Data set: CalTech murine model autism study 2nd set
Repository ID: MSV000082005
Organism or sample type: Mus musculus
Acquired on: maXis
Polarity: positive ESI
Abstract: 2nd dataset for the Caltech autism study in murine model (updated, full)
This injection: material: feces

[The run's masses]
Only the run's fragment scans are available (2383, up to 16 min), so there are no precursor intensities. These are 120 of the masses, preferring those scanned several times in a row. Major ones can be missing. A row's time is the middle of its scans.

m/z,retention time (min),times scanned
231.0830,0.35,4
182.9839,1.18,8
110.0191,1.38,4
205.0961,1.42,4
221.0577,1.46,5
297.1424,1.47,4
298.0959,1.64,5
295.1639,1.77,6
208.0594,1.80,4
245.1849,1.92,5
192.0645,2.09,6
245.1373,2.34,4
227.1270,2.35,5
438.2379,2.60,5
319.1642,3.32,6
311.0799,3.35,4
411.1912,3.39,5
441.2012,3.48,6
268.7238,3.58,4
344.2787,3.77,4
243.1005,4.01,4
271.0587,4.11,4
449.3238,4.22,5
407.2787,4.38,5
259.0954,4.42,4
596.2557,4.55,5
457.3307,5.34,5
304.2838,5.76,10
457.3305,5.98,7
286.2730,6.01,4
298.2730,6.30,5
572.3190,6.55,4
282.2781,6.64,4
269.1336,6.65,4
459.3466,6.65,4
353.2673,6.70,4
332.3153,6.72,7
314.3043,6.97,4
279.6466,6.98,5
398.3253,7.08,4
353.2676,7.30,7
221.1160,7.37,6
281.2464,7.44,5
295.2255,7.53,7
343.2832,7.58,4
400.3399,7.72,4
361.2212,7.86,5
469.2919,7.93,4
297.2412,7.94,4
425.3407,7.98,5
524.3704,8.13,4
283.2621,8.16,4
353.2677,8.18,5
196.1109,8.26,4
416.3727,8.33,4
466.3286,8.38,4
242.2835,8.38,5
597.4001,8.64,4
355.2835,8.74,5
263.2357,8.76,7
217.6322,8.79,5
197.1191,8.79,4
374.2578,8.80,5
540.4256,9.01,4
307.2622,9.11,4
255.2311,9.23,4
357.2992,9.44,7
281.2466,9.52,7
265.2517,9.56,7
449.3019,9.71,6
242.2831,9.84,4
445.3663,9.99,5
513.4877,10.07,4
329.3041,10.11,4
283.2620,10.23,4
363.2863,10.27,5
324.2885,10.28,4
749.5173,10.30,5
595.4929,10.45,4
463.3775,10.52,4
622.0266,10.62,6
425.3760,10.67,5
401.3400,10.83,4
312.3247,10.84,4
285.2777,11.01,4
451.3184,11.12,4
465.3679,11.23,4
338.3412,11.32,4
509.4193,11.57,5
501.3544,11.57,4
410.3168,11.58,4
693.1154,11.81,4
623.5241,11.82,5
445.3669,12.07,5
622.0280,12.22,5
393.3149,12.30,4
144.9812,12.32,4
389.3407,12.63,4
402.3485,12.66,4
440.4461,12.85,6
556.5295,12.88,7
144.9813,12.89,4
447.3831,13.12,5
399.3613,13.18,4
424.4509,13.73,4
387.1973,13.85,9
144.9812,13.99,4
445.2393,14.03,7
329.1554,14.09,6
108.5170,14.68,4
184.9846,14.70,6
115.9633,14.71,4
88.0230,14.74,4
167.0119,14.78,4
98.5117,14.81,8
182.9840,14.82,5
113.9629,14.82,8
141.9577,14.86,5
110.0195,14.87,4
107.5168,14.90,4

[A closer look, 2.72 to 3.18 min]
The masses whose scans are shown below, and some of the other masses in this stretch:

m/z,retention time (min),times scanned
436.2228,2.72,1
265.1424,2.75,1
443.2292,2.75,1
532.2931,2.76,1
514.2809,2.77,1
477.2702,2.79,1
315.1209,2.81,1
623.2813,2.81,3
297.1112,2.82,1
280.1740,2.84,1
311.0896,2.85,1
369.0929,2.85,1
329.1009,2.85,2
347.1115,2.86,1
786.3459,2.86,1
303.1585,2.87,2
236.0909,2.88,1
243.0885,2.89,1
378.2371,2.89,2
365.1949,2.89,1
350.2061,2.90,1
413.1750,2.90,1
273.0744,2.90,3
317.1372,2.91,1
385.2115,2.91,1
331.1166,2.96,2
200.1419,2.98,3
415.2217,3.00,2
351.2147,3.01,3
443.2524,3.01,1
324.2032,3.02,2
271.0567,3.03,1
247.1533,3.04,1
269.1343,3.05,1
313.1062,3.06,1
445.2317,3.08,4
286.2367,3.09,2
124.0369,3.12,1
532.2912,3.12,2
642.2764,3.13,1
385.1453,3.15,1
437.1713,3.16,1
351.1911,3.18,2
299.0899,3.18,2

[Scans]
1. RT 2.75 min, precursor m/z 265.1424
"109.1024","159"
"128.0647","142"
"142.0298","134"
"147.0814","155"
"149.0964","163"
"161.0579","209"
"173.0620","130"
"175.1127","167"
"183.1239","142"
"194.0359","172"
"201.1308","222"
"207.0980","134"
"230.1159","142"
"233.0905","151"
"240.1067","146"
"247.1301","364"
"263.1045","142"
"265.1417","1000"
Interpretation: Likely formula C15H20O4 ([M+H]+, ion C15H21O4+).

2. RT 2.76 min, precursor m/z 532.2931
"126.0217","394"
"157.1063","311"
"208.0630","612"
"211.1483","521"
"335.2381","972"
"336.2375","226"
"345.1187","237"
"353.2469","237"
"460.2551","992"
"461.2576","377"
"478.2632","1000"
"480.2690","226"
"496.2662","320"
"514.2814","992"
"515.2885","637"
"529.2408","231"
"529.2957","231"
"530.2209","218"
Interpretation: Likely formula C26H45NO8S ([M+H]+, ion C26H46NO8S+).

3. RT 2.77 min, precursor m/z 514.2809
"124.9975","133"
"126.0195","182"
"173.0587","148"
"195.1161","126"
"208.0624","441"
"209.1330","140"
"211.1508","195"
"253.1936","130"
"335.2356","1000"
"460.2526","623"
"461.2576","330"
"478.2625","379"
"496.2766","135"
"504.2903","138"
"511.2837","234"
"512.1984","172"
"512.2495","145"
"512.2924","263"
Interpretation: Elutes with scan 2, and the two masses fit one molecule, C26H45NO8S, as [M+H]+ there and [M+H-H2O]+ here. From this scan alone: [M+H]+ of C26H43NO7S; a weak lead is CC(CCC(=O)NCCS(=O)(=O)O)C1CCC2C3C(O)CC4CC(=O)CCC4(C)C3CC(O)C12C or something close to it. Estimated probability 0.54. Class: Steroids and steroid derivatives.
Annotated peaks:
  173.0587 C11H9O2+
  195.1161 C15H15+
  208.0624 C7H14NO4S+
  211.1508 C13H23S+
  253.1936 C19H25+
  335.2356 C24H31O+
  461.2576 C26H39NO4S+•
  478.2625 C26H40NO5S+ loss of 2 H2O

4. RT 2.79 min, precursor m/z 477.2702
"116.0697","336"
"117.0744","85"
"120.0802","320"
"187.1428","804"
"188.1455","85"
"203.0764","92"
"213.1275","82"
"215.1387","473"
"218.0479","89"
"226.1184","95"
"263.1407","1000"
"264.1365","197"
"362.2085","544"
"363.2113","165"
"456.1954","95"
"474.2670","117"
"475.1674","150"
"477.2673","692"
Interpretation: Likely formula C24H36N4O6 ([M+H]+, ion C24H37N4O6+). Estimated probability 0.94. Class: Polypeptides.
Annotated peaks:
  116.0697 C5H10NO2+
  120.0802 C8H10N+
  187.1428 C9H19N2O2+
  203.0764 C6H11N4O4+
  213.1275 C15H17O+
  215.1387 C10H19N2O3+
  226.1184 C10H16N3O3+
  477.2673 precursor
Ranked candidates for C24H36N4O6 [M+H]+:
  11% CCC(C)C(NC(=O)C(N)C(C)O)C(=O)NC(Cc1ccccc1)C(=O)N1CCCC1C(=O)O (in silico)
  6% CC(C)CC(NC(=O)C(N)C(C)O)C(=O)NC(Cc1ccccc1)C(=O)N1CCCC1C(=O)O (in silico)
  83% none of these

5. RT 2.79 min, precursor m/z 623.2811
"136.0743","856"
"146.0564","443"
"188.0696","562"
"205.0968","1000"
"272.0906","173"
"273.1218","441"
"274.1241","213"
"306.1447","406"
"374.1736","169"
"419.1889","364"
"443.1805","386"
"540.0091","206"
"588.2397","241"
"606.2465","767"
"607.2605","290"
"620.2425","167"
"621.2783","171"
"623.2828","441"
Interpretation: Ion formula probably C31H39N6O8+. Estimated probability 0.62.
Annotated peaks:
  136.0743 C8H10NO+
  188.0696 C11H10NO2+
  205.0968 C11H13N2O2+
  273.1218 C15H17N2O3+
  374.1736 C24H24NO3+
  588.2397 C31H34N5O7+ loss of H2O + NH3
  607.2605 C31H37N5O8+•
  623.2828 precursor

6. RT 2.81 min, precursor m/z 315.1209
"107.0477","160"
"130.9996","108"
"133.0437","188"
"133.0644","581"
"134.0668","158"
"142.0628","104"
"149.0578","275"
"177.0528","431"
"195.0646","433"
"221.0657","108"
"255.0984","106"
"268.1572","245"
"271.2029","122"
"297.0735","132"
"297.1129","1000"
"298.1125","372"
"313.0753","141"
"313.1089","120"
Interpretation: Ion formula probably C18H19O5+. A better scan would help confirm this.

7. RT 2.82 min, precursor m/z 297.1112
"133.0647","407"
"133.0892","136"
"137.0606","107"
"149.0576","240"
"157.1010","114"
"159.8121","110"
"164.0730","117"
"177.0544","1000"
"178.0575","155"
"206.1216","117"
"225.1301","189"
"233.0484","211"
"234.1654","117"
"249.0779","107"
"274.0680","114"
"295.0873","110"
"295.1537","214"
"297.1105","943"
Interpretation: Likely formula C18H16O4 ([M+H]+, ion C18H17O4+).

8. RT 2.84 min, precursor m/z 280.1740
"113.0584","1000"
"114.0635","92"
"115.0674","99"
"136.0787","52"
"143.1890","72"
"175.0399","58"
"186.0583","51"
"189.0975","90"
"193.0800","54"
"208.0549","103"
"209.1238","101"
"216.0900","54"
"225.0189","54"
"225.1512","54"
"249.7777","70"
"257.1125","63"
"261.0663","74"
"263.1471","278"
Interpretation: Neutral losses: NH3 to 263.1471. Ranked ion formulas (unconfirmed): C12H26NO6+, score 0.33.

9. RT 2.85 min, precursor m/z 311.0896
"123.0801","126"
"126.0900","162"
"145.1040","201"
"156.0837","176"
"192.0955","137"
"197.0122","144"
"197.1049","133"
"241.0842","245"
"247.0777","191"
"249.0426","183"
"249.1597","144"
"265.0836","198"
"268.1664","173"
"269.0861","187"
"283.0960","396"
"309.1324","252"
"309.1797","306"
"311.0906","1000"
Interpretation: Ion formula probably C18H15O5+. Much of the strong signal is not assigned to this ion.

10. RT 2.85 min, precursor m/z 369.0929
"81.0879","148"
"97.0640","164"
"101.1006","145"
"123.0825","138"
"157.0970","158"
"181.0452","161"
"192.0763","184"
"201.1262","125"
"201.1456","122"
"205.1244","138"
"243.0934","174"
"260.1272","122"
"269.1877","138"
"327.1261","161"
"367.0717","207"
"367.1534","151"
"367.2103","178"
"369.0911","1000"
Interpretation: Ion formula C18H18NaO7+; adduct and structure open. This ion alone may not settle the call.

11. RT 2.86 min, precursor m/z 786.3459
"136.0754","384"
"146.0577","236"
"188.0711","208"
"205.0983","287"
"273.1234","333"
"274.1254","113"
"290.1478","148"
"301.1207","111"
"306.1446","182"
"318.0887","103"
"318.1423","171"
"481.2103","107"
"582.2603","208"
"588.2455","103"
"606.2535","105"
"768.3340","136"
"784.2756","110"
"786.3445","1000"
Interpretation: Neutral losses: H2O to 768.3340. Small ions: 136.0754 C8H10NO+.

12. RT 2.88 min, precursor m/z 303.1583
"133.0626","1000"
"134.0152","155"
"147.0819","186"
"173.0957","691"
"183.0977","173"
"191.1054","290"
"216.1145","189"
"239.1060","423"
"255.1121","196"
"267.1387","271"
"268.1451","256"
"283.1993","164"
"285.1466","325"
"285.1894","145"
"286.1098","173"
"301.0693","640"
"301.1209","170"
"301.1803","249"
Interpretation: Ion formula C18H23O4+; adduct and structure open. Much of the strong signal is not assigned to this ion.

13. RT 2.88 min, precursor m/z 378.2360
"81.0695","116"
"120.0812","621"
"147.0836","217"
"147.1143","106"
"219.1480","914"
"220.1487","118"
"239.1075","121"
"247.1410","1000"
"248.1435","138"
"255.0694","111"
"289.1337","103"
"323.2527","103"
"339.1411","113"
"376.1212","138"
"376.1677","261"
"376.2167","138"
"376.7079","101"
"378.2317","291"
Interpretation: Ion formula probably C20H32N3O4+. A better scan would help confirm this.

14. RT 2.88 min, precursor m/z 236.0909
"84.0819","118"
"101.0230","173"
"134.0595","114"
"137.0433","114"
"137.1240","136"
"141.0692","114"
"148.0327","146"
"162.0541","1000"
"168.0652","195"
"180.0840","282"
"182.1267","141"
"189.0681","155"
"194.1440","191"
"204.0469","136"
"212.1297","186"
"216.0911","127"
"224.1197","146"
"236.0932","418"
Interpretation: Likely formula C12H13NO4 ([M+H]+, ion C12H14NO4+).

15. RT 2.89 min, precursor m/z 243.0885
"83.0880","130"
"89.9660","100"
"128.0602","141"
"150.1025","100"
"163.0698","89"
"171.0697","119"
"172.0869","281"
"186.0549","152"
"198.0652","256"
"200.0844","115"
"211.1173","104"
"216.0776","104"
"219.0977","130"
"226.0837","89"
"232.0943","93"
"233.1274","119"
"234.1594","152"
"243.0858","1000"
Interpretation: Ion formula probably C12H11N4O2+. A better scan would help confirm this.

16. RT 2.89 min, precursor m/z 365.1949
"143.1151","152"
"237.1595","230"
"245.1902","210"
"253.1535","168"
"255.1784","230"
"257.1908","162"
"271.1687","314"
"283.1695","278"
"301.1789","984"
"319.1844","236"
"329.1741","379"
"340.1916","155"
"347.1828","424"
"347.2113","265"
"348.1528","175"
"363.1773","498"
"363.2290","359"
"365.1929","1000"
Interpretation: Likely formula C20H28O6 ([M+H]+, ion C20H29O6+).

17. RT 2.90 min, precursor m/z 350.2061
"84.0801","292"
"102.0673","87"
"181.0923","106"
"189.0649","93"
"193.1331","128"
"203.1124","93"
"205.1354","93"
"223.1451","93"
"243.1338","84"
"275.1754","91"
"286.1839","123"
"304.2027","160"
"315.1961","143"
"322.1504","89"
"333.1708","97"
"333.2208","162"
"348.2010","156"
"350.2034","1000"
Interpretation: Ion formula probably C18H28N3O4+.

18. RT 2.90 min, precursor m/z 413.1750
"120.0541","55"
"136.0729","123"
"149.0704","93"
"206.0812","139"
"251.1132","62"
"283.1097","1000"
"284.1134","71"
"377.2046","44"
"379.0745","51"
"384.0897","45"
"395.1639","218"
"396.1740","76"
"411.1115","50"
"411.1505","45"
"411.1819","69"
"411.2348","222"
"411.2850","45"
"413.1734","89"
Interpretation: Ion formula probably C19H29N2O6S+. A better scan would help confirm this. Estimated probability 0.53.
Annotated peaks:
  149.0704 C8H9N2O+
  206.0812 C11H12NO3+
  283.1097 C13H19N2O3S+
  395.1639 C19H27N2O5S+ loss of H2O
  413.1734 precursor

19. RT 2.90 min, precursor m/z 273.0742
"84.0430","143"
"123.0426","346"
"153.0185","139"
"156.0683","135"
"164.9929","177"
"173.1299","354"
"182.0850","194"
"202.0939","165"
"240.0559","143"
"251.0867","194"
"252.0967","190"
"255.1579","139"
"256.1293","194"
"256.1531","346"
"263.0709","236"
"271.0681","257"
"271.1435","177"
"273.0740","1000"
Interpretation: Ion formula C15H13O5+; adduct and structure open. A better scan would help confirm this. Much of the strong signal is not assigned to this ion.

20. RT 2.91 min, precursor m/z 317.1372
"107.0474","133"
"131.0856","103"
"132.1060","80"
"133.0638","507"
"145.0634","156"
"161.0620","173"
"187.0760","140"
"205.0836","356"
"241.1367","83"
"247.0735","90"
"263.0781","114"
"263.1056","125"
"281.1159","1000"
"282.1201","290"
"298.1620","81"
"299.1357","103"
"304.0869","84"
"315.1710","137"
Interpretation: Likely formula C18H20O5 ([M+H]+, ion C18H21O5+). Estimated probability 0.83.
Annotated peaks:
  131.0856 C10H11+
  133.0638 C9H9O+
  145.0634 C10H9O+
  205.0836 C12H13O3+
  247.0735 C17H11O2+
  263.1056 C18H15O2+ loss of 3 H2O
  281.1159 C18H17O3+ loss of 2 H2O

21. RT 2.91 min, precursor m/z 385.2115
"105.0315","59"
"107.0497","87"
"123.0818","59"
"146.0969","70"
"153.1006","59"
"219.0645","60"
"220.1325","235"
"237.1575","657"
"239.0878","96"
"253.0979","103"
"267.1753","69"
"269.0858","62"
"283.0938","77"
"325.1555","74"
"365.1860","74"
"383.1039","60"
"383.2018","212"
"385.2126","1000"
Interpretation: Ion formula probably C22H29N2O4+. A better scan would help confirm this. Estimated probability 0.76.
Annotated peaks:
  107.0497 C7H7O+
  153.1006 C8H13N2O+
  219.0645 C12H11O4+
  220.1325 C13H18NO2+
  237.1575 C13H21N2O2+
  283.0938 C17H15O4+
  385.2126 precursor

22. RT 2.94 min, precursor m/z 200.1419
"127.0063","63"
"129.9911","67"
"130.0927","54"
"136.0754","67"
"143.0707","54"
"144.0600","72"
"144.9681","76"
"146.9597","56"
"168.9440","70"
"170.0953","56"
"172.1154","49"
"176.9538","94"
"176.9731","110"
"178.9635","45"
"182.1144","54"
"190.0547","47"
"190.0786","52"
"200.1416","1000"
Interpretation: Ion formula C14H18N+; adduct and structure open. A better scan would help confirm this.

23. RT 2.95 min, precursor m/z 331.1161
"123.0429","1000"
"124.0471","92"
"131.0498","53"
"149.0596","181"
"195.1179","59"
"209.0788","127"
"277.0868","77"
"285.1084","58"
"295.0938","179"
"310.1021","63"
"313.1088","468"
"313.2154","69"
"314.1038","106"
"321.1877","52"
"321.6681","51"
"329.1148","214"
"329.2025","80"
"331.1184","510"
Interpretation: Likely formula C18H18O6 ([M+H]+, ion C18H19O6+). Estimated probability 0.80.
Annotated peaks:
  123.0429 C7H7O2+
  149.0596 C9H9O2+
  209.0788 C11H13O4+
  295.0938 C18H15O4+ loss of 2 H2O
  331.1184 precursor
Ranked candidates for C18H18O6 [M+H]+:
  6% 3,4-bis[(3,4-dihydroxyphenyl)methyl]oxolan-2-one, O=C1OCC(Cc2ccc(O)c(O)c2)C1Cc1ccc(O)c(O)c1
  5% COc1cc(O)c2c(c1C)OCC(Cc1ccc(O)c(O)c1)C2=O
  89% none of these

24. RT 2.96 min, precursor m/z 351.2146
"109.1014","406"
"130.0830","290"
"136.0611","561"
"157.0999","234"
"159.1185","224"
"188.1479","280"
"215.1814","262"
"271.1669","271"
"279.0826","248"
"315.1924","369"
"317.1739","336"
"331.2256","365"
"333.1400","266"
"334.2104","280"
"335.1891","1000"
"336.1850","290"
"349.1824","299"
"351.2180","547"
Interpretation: Neutral losses: 2 H2O to 315.1924. Small ions: 157.0999 C12H13+, 109.1014 C8H13+.

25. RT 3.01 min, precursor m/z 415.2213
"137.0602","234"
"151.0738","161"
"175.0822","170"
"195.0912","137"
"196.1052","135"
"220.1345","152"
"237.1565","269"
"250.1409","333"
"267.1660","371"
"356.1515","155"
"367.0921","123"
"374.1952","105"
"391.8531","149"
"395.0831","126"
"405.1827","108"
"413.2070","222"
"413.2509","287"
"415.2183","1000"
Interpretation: Ion formula probably C23H31N2O5+. A better scan would help confirm this.

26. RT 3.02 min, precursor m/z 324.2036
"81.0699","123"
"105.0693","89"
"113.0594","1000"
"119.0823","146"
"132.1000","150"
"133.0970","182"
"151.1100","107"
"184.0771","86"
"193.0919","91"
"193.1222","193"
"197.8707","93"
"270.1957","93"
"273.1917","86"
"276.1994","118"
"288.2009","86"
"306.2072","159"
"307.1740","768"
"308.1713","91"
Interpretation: Neutral losses: CH4S to 276.1994. Small ions: 105.0693 C8H9+, 81.0699 C6H9+.

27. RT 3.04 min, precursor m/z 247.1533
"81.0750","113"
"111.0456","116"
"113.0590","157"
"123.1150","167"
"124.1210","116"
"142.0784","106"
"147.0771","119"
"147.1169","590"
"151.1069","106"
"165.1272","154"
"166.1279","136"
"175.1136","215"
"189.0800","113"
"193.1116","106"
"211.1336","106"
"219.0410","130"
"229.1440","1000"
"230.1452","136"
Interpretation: Ion formula probably C12H23O5+. This ion alone may not settle the call.

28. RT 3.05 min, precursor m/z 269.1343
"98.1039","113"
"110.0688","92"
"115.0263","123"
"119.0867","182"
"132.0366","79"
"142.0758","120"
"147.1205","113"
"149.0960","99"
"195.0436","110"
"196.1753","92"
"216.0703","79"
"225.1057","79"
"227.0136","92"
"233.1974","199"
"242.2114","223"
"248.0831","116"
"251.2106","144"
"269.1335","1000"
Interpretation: Ion formula probably C12H22NaO5+. This ion alone may not settle the call.

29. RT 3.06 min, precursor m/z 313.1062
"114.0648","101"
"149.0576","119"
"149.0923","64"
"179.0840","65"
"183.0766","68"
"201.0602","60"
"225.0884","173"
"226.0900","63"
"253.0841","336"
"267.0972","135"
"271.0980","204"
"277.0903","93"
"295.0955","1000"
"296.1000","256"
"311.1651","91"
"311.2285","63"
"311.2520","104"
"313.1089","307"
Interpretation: Likely formula C18H16O5 ([M+H]+, ion C18H17O5+). Estimated probability 0.72.
Annotated peaks:
  179.0840 C14H11+
  253.0841 C16H13O3+ loss of C2H4O2
  295.0955 C18H15O4+ loss of H2O
  313.1089 precursor

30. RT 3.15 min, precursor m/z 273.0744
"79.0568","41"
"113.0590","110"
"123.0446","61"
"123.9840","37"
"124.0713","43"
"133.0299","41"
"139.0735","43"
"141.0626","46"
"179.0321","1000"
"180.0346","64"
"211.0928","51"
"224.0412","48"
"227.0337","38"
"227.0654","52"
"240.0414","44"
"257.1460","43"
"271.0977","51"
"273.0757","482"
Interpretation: Likely formula C15H12O5 ([M+H]+, ion C15H13O5+). Estimated probability 0.83.
Annotated peaks:
  179.0321 C9H7O4+ loss of C6H6O
  273.0757 precursor

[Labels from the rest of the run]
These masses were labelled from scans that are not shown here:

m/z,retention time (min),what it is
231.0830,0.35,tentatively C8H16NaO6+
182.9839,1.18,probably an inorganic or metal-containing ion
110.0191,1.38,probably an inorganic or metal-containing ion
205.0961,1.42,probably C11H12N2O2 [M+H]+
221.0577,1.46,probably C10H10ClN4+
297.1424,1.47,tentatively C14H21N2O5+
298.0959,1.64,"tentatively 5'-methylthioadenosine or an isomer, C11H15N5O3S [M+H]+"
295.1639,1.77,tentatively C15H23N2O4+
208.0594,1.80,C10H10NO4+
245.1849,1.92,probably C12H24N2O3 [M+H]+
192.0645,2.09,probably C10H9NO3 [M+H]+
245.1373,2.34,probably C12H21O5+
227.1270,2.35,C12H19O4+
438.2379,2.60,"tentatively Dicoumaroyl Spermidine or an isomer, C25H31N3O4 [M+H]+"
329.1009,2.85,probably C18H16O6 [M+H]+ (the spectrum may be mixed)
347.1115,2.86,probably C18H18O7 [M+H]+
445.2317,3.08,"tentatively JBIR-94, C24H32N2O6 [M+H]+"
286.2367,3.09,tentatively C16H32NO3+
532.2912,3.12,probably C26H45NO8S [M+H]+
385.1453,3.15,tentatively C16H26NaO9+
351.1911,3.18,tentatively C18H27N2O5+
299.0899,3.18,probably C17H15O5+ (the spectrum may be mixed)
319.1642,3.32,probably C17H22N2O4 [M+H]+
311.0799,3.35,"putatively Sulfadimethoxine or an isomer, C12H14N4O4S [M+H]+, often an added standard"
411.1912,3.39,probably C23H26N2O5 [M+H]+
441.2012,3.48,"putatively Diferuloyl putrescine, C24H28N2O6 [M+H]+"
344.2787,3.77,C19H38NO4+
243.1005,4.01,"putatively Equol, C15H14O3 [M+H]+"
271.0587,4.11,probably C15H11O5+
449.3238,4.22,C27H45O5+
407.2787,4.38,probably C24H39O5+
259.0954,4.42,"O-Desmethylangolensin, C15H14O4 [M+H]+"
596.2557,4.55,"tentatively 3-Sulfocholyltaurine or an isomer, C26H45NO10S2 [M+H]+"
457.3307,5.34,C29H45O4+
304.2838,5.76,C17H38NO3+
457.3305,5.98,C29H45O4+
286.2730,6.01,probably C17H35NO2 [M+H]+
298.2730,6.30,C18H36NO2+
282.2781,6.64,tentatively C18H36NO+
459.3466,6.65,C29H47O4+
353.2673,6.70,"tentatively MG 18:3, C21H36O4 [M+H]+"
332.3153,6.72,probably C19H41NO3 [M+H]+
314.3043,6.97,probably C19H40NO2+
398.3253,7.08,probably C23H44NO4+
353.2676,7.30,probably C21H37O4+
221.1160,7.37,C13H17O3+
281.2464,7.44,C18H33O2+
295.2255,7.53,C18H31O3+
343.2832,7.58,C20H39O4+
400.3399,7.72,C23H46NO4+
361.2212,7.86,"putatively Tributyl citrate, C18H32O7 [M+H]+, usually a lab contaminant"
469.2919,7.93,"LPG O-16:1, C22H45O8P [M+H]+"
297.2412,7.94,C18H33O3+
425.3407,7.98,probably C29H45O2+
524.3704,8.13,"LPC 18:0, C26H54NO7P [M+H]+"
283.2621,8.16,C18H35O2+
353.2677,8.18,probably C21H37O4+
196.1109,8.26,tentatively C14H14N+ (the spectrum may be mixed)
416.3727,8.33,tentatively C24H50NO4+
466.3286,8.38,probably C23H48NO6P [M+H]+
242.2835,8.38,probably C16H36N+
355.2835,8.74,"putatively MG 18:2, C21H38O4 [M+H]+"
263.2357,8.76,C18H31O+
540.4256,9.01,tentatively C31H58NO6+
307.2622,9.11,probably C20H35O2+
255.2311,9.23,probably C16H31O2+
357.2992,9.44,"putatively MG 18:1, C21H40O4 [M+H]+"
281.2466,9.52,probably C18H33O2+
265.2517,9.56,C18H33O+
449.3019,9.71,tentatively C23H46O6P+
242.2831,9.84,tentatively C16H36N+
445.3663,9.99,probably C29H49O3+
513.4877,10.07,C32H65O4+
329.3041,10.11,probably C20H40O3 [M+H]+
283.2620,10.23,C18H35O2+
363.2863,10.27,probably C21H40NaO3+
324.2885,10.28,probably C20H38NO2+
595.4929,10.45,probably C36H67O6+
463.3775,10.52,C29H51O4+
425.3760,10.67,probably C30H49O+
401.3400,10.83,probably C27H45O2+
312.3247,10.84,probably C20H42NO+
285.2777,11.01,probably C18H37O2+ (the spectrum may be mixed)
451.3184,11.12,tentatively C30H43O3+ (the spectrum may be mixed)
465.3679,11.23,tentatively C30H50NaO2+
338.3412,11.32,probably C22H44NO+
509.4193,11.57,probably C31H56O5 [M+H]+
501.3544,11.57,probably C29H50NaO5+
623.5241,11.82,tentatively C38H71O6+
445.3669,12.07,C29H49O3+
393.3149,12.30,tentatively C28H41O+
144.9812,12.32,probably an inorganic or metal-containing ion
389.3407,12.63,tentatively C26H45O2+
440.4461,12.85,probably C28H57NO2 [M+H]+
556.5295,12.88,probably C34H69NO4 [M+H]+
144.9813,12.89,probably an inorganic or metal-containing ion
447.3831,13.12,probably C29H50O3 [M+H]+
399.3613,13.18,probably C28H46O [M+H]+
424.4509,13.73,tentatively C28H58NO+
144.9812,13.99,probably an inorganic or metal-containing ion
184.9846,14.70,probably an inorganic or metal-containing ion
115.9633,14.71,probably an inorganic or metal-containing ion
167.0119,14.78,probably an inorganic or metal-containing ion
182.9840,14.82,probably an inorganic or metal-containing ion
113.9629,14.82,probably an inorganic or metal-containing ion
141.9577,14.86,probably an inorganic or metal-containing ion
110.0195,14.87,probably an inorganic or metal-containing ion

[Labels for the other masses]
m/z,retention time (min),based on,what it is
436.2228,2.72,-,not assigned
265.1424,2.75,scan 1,probably C15H20O4 [M+H]+
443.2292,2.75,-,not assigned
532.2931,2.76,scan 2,probably C26H45NO8S [M+H]+
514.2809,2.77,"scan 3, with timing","tentatively CC(CCC(=O)NCCS(=O)(=O)O)C1CCC2C3C(O)CC4CC(=O)CCC4(C)C3CC(O)C12C or an isomer, C26H43NO7S [M+H]+, though it may just be [M+H-H2O]+ of the molecule that gives 532.2931 (C26H45NO8S)"
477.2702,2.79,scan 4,probably C24H36N4O6 [M+H]+
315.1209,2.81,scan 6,tentatively C18H19O5+
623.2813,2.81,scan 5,tentatively C31H39N6O8+
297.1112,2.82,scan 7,probably C18H16O4 [M+H]+
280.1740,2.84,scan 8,not assigned
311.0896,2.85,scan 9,tentatively C18H15O5+ (the spectrum may be mixed)
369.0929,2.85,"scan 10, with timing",probably [M+Na]+ of the molecule that gives 347.1115 (C18H18O7)
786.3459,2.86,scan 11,not assigned
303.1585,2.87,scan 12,probably C18H23O4+ (the spectrum may be mixed)
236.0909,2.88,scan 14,probably C12H13NO4 [M+H]+
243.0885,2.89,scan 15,tentatively C12H11N4O2+
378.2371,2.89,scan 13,tentatively C20H32N3O4+
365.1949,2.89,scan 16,probably C20H28O6 [M+H]+
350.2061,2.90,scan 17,tentatively C18H28N3O4+
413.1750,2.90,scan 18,tentatively C19H29N2O6S+
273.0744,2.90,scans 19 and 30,probably C15H12O5 [M+H]+
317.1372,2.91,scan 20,probably C18H20O5 [M+H]+
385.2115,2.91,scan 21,tentatively C22H29N2O4+
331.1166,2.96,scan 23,probably C18H18O6 [M+H]+
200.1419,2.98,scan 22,probably C14H18N+
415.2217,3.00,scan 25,tentatively C23H31N2O5+
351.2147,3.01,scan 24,not assigned
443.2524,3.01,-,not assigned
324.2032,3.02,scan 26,not assigned
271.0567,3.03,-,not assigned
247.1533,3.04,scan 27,tentatively C12H23O5+
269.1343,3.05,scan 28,tentatively C12H22NaO5+
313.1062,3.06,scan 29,probably C18H16O5 [M+H]+
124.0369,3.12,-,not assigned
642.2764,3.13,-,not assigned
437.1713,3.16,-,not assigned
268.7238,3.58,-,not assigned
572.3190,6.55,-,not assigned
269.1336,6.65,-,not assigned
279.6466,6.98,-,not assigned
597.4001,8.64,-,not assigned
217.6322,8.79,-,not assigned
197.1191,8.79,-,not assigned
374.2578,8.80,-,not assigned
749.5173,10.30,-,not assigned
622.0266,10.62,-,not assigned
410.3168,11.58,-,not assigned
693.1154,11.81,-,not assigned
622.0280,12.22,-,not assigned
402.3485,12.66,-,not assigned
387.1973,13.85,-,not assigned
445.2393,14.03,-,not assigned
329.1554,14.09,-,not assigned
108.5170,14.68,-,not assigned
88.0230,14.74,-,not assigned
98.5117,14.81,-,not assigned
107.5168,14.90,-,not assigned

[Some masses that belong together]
- At 2.86 min, 2 masses probably come from one molecule, C18H18O7: 347.1115 [M+H]+ and 369.0929 [M+Na]+.